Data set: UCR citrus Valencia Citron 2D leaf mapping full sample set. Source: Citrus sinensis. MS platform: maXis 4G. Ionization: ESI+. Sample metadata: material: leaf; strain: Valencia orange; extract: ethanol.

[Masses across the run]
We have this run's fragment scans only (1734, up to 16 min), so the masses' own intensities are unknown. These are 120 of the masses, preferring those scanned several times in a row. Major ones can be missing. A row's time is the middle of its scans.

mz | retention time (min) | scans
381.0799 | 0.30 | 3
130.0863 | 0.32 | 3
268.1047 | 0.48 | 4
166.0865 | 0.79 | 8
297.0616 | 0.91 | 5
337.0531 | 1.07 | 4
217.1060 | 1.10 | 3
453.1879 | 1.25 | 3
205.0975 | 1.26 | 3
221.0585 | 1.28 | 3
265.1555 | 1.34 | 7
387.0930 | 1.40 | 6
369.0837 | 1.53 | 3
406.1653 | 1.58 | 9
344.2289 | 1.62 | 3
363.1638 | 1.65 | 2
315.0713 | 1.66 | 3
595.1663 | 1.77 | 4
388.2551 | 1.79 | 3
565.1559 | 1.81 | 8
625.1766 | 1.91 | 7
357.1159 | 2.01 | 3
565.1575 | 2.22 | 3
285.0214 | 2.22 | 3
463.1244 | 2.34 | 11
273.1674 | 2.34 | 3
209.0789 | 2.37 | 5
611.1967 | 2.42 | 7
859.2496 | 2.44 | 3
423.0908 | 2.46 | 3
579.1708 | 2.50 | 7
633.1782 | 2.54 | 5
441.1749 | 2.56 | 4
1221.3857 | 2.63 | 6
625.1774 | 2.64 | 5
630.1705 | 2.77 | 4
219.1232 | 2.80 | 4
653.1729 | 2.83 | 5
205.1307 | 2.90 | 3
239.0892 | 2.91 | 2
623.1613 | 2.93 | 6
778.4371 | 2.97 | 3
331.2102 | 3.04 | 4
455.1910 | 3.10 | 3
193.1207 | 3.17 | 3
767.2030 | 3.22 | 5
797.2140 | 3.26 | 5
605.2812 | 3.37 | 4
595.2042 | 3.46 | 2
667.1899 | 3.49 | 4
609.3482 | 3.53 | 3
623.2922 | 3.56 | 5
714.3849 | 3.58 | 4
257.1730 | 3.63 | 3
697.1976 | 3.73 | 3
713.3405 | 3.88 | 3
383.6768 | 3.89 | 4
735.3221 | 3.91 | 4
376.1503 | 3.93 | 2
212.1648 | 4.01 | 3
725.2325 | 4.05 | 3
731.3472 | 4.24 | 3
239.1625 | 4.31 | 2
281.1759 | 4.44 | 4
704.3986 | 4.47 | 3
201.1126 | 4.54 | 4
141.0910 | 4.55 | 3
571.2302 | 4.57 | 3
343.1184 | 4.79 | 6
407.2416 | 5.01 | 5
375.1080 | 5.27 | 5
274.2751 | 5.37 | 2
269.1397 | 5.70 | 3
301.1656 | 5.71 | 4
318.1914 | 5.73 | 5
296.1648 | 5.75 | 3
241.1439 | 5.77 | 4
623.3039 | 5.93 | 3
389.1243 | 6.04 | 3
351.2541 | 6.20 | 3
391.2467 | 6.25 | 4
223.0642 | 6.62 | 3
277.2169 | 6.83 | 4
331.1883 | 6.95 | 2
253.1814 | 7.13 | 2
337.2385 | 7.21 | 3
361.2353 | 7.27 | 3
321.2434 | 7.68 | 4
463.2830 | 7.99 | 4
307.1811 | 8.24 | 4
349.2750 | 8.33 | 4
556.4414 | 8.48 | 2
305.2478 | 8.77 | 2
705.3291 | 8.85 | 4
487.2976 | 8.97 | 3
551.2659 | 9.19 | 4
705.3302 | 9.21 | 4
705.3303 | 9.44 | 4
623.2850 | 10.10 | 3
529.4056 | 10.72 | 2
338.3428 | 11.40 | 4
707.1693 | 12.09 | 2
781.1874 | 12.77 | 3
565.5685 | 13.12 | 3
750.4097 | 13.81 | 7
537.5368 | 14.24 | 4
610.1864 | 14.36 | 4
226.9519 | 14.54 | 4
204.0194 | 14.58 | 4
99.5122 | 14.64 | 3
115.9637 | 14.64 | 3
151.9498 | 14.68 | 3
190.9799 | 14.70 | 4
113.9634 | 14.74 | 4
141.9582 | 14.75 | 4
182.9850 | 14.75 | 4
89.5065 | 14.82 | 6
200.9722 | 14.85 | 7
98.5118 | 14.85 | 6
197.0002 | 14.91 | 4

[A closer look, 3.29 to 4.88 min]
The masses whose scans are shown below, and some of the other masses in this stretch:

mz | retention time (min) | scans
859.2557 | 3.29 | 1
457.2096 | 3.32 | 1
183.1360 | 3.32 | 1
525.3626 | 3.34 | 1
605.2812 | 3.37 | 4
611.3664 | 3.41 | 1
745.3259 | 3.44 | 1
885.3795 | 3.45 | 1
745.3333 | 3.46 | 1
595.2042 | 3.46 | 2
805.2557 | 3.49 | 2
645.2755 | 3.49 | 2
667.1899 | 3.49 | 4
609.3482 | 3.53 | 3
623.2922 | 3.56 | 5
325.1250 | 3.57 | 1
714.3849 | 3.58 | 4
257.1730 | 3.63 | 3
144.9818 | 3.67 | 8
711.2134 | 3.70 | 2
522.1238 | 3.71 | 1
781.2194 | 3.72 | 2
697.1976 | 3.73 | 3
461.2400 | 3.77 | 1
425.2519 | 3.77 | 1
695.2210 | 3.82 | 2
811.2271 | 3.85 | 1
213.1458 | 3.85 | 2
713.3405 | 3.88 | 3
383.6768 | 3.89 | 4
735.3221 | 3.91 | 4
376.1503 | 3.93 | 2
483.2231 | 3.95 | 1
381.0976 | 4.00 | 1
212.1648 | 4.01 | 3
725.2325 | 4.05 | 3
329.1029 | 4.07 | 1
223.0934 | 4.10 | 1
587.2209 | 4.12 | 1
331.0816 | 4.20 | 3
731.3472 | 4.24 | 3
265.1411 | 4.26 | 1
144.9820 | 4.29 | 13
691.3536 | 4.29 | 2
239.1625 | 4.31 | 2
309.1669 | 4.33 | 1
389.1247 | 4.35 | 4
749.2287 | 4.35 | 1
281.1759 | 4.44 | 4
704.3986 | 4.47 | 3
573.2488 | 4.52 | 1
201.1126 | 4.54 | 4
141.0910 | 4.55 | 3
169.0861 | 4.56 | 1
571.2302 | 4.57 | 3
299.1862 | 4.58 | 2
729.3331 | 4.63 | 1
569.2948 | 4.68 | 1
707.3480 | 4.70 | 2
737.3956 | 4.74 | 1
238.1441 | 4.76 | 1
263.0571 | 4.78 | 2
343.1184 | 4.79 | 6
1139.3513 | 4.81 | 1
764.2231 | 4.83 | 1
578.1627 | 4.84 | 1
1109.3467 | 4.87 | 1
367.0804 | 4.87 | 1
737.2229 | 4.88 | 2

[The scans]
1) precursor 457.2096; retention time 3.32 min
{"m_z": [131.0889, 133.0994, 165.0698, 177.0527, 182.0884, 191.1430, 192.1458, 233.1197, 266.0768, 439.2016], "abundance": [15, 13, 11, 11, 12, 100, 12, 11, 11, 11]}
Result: No annotation.

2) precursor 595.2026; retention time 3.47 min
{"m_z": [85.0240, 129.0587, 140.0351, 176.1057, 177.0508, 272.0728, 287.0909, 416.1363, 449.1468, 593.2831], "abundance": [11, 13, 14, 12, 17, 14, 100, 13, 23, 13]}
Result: Composition C28H35O14+; not identified further.
Peak formulas, by exact mass:
- 449.1468 C22H25O10+
- 287.0909 C16H15O5+

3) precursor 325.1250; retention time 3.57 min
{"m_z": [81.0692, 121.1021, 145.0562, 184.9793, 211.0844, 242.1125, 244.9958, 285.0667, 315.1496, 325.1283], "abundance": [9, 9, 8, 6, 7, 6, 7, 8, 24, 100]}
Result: Not annotated.

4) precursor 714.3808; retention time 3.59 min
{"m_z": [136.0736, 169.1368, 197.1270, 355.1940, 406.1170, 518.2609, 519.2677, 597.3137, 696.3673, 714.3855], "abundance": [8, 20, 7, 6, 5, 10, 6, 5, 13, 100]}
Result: Losses from the precursor: H2O to 696.3673.

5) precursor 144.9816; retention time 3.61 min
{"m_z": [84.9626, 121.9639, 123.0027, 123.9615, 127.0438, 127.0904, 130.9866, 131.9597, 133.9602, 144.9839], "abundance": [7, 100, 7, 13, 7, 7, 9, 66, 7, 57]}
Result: Likely inorganic or metal-containing ion.

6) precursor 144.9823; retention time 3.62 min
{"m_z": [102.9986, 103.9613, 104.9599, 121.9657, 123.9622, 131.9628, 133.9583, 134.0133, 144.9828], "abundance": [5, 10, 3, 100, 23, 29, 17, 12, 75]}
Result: Likely inorganic or metal-containing ion.

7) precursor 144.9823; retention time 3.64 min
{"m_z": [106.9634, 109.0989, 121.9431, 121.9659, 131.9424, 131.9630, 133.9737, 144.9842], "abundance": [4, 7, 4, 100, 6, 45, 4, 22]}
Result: Likely inorganic or metal-containing ion.

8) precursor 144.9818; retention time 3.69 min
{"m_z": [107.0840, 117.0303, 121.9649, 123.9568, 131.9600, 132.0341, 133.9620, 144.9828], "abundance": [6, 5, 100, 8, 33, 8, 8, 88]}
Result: Likely inorganic or metal-containing ion.

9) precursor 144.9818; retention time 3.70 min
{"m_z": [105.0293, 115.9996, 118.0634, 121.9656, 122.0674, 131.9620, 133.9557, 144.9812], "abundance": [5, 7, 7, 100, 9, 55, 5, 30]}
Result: Likely inorganic or metal-containing ion.

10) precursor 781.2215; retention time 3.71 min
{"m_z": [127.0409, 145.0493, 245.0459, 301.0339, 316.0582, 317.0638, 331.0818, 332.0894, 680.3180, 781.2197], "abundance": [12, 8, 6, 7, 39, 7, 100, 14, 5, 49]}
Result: Best ion formula, uncertain: C35H41O20+.
Peak formulas, by exact mass:
- 781.2197 precursor
- 331.0818 C17H15O7+
- 301.0339 C15H9O7+
- 145.0493 C6H9O4+

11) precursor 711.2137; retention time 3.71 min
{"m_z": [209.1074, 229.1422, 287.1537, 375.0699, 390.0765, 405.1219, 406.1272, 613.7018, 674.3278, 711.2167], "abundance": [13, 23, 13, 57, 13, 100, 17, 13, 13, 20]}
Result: Best ion formula, uncertain: C32H39O18+.
Peak formulas, by exact mass:
- 711.2167 precursor
- 405.1219 C13H25O14+
- 375.0699 C18H15O9+
- 229.1422 C12H21O4+

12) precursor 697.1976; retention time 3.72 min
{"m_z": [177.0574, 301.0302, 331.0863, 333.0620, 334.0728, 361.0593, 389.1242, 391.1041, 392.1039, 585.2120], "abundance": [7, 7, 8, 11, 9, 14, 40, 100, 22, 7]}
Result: Best ion formula, uncertain: C31H37O18+.
Peak formulas, by exact mass:
- 389.1242 C20H21O8+
- 361.0593 C10H17O14+
- 333.0620 C16H13O8+
- 331.0863 C10H19O12+
Possible structures for C31H36O18 [M+H]+ (probability):
- COc1cc(-c2oc3c(OC)c(O)c(OC)c(OC)c3c(=O)c2OC2OC(COC(=O)CC(C)(O)CC(=O)O)C(O)C(O)C2O)ccc1O 10%
- other 90%

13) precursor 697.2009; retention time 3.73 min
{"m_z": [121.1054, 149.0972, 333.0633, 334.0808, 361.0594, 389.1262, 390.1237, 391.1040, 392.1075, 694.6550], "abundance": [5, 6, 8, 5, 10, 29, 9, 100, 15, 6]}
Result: Best ion formula, uncertain: C31H37O18+.
Peak formulas, by exact mass:
- 389.1262 C13H25O13+
- 361.0594 C10H17O14+
- 333.0633 C9H17O13+

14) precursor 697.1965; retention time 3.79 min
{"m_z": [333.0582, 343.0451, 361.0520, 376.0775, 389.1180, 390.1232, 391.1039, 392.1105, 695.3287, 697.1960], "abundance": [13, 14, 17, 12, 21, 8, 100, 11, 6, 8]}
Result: Best ion formula, uncertain: C31H37O18+.
Peak formulas, by exact mass:
- 697.1960 precursor
- 361.0520 C17H13O9+
- 343.0451 C17H11O8+
- 333.0582 C16H13O8+
Possible structures for C31H36O18 [M+H]+ (probability):
- COc1cc(-c2oc3c(OC)c(O)c(OC)c(OC)c3c(=O)c2OC2OC(COC(=O)CC(C)(O)CC(=O)O)C(O)C(O)C2O)ccc1O 20%
- other 80%

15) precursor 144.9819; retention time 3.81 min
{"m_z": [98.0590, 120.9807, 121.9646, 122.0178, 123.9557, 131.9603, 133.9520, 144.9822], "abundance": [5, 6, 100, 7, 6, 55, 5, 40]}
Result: Likely inorganic or metal-containing ion.

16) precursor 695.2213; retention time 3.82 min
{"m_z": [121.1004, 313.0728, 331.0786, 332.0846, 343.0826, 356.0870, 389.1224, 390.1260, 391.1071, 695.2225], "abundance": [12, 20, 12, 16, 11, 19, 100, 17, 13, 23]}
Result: Best ion formula, uncertain: C32H39O17+.
Peak formulas, by exact mass:
- 695.2225 precursor
- 391.1071 C12H23O14+
- 389.1224 C20H21O8+
- 343.0826 C18H15O7+
- 331.0786 C17H15O7+
- 121.1004 C9H13+

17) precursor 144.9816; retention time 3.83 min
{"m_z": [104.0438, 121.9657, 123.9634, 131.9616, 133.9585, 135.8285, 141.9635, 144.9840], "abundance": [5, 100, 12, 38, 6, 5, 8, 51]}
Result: Likely inorganic or metal-containing ion.

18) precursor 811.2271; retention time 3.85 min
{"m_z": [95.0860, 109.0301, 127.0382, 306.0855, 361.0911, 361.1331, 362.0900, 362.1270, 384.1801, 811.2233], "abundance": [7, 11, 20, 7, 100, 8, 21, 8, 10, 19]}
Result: Best ion formula, uncertain: C36H43O21+.
Peak formulas, by exact mass:
- 811.2233 precursor
- 361.1331 C12H25O12+
- 361.0911 C18H17O8+
- 127.0382 C6H7O3+
- 95.0860 C7H11+

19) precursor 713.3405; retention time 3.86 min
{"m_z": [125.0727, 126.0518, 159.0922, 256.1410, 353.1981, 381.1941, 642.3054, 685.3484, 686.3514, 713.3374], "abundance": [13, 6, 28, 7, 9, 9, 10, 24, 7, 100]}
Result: Best ion formula, uncertain: C37H45N8O7+.
Peak formulas, by exact mass:
- 713.3374 precursor
- 685.3484 C36H45N8O6+ (loss of CO)
- 642.3054 C34H40N7O6+ (loss of C3H5NO)
- 159.0922 C10H11N2+

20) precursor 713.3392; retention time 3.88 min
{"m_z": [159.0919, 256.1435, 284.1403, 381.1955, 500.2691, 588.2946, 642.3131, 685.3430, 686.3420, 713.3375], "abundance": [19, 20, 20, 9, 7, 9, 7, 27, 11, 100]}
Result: C37H45N8O7+; most likely C37H44N8O7 as [M+H]+. No structure assigned.
Peak formulas, by exact mass:
- 713.3375 precursor
- 685.3430 C36H45N8O6+ (loss of CO)
- 500.2691 C34H34N3O+
- 256.1435 C15H18N3O+
- 159.0919 C10H11N2+
Possible structures for C37H44N8O7 [M+H]+ (probability):
- CC1NC(=O)CNC(=O)CNC(=O)C(Cc2ccccc2)NC(=O)C(Cc2c[nH]c3ccccc23)NC(=O)C2CCCN2C(=O)C2CCCN2C1=O (in silico) 21%
- other 79%

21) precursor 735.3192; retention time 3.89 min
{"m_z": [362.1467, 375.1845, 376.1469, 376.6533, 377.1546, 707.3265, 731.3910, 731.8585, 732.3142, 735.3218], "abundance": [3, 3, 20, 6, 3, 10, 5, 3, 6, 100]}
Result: Elutes with scan 20, and the two masses fit one molecule, C37H44N8O7, as [M+H]+ there and [M+Na]+ here. The ion is then C37H44N8NaO7+.
Peak formulas, by exact mass:
- 707.3265 C36H44N8NaO6+ (loss of CO)

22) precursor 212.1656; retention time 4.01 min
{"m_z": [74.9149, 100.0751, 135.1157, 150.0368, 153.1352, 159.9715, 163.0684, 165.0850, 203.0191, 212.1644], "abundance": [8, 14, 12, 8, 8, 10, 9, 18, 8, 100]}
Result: Best ion formula, uncertain: C12H22NO2+.

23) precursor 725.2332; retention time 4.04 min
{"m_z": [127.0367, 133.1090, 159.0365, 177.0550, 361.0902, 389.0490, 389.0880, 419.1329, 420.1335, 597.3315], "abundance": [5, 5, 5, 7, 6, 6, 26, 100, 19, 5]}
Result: C33H41O18+; most likely C33H40O18 as [M+H]+. No structure assigned. A better scan would help confirm this.
Peak formulas, by exact mass:
- 419.1329 C21H23O9+
- 389.0880 C19H17O9+
- 389.0490 C18H13O10+
- 361.0902 C18H17O8+
- 177.0550 C10H9O3+
Possible structures for C33H40O18 [M+H]+ (probability):
- Natsudaidain 3-(4-O-3-hydroxy-3-methylglutaroylglucoside), COc1ccc(-c2oc3c(OC)c(OC)c(OC)c(OC)c3c(=O)c2OC2OC(CO)C(OC(=O)CC(C)(O)CC(=O)O)C(O)C2O)cc1OC 9%
- COc1ccc(-c2oc3c(OC)c(OC)c(OC)c(OC)c3c(=O)c2OC2OC(COC(=O)CC(C)(O)CC(=O)O)C(O)C(O)C2O)cc1OC 4%
- other 87%

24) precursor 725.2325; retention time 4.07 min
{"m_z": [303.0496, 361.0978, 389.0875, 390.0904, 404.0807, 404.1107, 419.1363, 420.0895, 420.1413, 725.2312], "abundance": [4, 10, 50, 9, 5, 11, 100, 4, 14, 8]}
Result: [M+H]+ of C33H40O18; a weak lead is Natsudaidain 3-(4-O-3-hydroxy-3-methylglutaroylglucoside), COc1ccc(-c2oc3c(OC)c(OC)c(OC)c(OC)c3c(=O)c2OC2OC(CO)C(OC(=O)CC(C)(O)CC(=O)O)C(O)C2O)cc1OC or something close to it. Likely class: Flavonoids.
Peak formulas, by exact mass:
- 725.2312 precursor
- 419.1363 C14H27O14+
- 389.0875 C19H17O9+
Possible structures for C33H40O18 [M+H]+ (probability):
- Natsudaidain 3-(4-O-3-hydroxy-3-methylglutaroylglucoside), COc1ccc(-c2oc3c(OC)c(OC)c(OC)c(OC)c3c(=O)c2OC2OC(CO)C(OC(=O)CC(C)(O)CC(=O)O)C(O)C2O)cc1OC 43%
- COc1ccc(-c2oc3c(OC)c(OC)c(OC)c(OC)c3c(=O)c2OC2OC(COC(=O)CC(C)(O)CC(=O)O)C(O)C(O)C2O)cc1OC 36%
- other 21%

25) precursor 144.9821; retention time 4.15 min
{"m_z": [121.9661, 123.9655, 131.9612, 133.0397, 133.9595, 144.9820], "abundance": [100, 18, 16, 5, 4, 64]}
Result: Likely inorganic or metal-containing ion.

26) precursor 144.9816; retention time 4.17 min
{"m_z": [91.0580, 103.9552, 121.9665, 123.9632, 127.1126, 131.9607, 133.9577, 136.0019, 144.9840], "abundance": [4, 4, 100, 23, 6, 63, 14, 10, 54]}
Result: Likely inorganic or metal-containing ion.

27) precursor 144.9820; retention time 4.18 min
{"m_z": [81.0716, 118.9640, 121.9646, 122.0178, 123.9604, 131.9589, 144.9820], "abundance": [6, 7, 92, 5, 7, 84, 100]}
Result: Likely inorganic or metal-containing ion.

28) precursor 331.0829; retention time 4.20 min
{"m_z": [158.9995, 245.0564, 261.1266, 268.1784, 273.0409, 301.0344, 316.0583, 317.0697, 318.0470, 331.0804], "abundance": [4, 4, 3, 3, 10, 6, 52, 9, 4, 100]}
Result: Best ion formula, uncertain: C17H15O7+.
Peak formulas, by exact mass:
- 331.0804 precursor
- 301.0344 C15H9O7+ (loss of C2H6)
- 273.0409 C14H9O6+ (loss of C3H6O)

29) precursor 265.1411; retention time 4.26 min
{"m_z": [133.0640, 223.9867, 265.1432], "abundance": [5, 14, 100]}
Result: Best ion formula, uncertain: C15H21O4+. May be an in-source fragment.

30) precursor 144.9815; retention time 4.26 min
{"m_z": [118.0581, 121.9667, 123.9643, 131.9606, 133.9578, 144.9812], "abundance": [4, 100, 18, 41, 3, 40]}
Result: Likely inorganic or metal-containing ion.

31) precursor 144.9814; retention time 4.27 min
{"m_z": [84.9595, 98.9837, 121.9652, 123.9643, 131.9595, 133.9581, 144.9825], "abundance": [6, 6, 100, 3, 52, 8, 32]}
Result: Likely inorganic or metal-containing ion.

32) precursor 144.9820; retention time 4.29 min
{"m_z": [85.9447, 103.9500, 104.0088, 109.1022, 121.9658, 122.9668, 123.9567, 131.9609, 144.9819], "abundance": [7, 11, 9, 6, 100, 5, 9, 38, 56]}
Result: Likely inorganic or metal-containing ion.

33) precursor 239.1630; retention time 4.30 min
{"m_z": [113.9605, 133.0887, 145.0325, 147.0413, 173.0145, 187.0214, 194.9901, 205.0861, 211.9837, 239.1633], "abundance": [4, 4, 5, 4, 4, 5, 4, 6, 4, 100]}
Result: Composition C12H24NaO3+; not identified further. Another ion of the same compound would help confirm this.

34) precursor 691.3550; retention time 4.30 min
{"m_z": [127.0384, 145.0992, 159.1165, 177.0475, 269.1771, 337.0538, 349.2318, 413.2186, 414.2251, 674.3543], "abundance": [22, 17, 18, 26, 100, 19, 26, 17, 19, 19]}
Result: Unknown.

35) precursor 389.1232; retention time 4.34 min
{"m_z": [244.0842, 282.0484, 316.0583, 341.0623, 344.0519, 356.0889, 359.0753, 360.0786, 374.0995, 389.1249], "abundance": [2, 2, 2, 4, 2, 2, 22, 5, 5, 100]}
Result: C20H21O8+; most likely C20H20O8 as [M+H]+. No structure assigned.
Peak formulas, by exact mass:
- 389.1249 precursor
- 359.0753 C18H15O8+ (loss of C2H6)
- 341.0623 C18H13O7+

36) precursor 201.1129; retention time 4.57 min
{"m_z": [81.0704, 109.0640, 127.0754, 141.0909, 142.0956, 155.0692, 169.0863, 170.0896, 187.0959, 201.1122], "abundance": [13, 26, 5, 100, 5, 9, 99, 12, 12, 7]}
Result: C10H17O4+; most likely C10H16O4 as [M+H]+. No structure assigned.
Peak formulas, by exact mass:
- 201.1122 precursor
- 187.0959 C9H15O4+ (loss of CH2)
- 169.0863 C9H13O3+ (loss of CH4O)
- 155.0692 C8H11O3+ (loss of C2H6O)
- 141.0909 C8H13O2+ (loss of C2H4O2)
- 127.0754 C7H11O2+ (loss of C3H6O2)
- 109.0640 C7H9O+ (loss of C3H8O3)
- 81.0704 C6H9+
Possible structures for C10H16O4 [M+H]+ (probability):
- dimethyl cyclohexanedicarboxylate, COC(=O)C1CCC(C(=O)OC)CC1 21%
- dimethyl cyclohexane-1,1-dicarboxylate, COC(=O)C1(C(=O)OC)CCCCC1 8%
- dimethyl (1R,2R)-cyclohexane-1,2-dicarboxylate, COC(=O)C1CCCCC1C(=O)OC 4%
- dimethyl 3-methylcyclopentane-1,1-dicarboxylate, COC(=O)C1(C(=O)OC)CCC(C)C1 4%
- other 63%

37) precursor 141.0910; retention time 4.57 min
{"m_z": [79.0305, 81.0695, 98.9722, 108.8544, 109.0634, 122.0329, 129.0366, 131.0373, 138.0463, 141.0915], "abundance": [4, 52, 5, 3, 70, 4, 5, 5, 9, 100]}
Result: Composition C8H13O2+; not identified further.
Peak formulas, by exact mass:
- 141.0915 precursor
- 109.0634 C7H9O+ (loss of CH4O)
- 81.0695 C6H9+ (loss of C2H4O2)

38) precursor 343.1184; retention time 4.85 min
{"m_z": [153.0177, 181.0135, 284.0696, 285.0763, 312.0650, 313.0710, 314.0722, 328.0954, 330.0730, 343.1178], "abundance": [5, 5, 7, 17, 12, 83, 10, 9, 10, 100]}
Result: 6-Demethoxytangeretin, COc1ccc(-c2cc(=O)c3c(OC)cc(OC)c(OC)c3o2)cc1 or a close isomer (C19H18O6, [M+H]+).
Peak formulas, by exact mass:
- 343.1178 precursor
- 313.0710 C17H13O6+ (loss of C2H6)
- 285.0763 C16H13O5+ (loss of C3H6O)
- 181.0135 C8H5O5+
- 153.0177 C7H5O4+
Possible structures for C19H18O6 [M+H]+ (probability):
- 6-Demethoxytangeretin, COc1ccc(-c2cc(=O)c3c(OC)cc(OC)c(OC)c3o2)cc1 25%
- Scutellarein tetramethyl ether, COc1ccc(-c2cc(=O)c3c(OC)c(OC)c(OC)cc3o2)cc1 8%
- other 67%

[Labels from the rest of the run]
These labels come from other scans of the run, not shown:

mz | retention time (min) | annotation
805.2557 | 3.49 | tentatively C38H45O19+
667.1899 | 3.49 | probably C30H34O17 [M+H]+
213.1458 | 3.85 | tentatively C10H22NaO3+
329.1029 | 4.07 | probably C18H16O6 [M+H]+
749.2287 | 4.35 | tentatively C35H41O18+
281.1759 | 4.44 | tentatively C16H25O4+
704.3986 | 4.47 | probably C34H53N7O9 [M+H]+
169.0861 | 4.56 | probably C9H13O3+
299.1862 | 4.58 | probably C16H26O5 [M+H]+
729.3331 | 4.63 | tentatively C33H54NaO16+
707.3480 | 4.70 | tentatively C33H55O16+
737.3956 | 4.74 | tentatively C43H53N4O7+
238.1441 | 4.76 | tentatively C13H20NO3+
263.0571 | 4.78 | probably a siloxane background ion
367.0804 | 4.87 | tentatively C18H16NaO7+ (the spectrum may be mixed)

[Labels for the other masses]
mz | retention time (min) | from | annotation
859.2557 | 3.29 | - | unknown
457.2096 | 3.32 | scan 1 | unknown
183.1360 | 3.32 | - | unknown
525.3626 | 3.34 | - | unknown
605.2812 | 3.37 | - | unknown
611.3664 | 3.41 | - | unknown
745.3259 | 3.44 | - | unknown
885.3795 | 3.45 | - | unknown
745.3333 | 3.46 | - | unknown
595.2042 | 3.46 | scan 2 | C28H35O14+
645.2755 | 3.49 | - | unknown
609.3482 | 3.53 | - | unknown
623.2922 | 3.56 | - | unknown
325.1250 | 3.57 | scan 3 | unknown
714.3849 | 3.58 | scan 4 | unknown
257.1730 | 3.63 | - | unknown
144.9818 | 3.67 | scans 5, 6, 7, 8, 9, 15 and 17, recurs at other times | probably an inorganic or metal-containing ion (perhaps background, or a peak's tail)
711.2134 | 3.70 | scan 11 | tentatively C32H39O18+
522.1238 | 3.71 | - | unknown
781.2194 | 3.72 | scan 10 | tentatively C35H41O20+
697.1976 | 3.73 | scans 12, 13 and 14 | tentatively C31H37O18+
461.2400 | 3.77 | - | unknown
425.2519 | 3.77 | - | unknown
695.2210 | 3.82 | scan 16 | tentatively C32H39O17+
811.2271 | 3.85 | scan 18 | tentatively C36H43O21+
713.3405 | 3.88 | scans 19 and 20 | probably C37H44N8O7 [M+H]+
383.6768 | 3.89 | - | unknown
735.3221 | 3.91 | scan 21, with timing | probably [M+Na]+ of the molecule that gives 713.3405 (C37H44N8O7)
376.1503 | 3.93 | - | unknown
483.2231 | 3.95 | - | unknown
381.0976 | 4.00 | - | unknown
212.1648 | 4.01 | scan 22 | tentatively C12H22NO2+
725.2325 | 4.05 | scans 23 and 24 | tentatively Natsudaidain 3-(4-O-3-hydroxy-3-methylglutaroylglucoside) or an isomer, C33H40O18 [M+H]+
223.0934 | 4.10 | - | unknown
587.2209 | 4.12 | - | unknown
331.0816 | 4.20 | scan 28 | tentatively C17H15O7+
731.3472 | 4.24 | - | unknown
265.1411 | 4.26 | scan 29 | tentatively C15H21O4+
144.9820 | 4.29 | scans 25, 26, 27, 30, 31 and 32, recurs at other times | probably an inorganic or metal-containing ion (perhaps background, or a peak's tail)
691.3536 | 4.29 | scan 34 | unknown
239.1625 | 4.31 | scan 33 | probably C12H24NaO3+
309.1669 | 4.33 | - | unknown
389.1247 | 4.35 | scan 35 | probably C20H20O8 [M+H]+
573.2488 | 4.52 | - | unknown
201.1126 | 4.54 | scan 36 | probably C10H16O4 [M+H]+
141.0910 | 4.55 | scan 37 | C8H13O2+
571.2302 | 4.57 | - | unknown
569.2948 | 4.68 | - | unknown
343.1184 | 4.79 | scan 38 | 6-Demethoxytangeretin or an isomer, C19H18O6 [M+H]+
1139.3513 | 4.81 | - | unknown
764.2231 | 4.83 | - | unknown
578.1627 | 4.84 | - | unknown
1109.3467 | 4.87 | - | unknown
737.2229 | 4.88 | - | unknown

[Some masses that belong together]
- At 3.88 min, 2 masses probably come from one molecule, C37H44N8O7: 713.3405 [M+H]+ and 735.3221 [M+Na]+.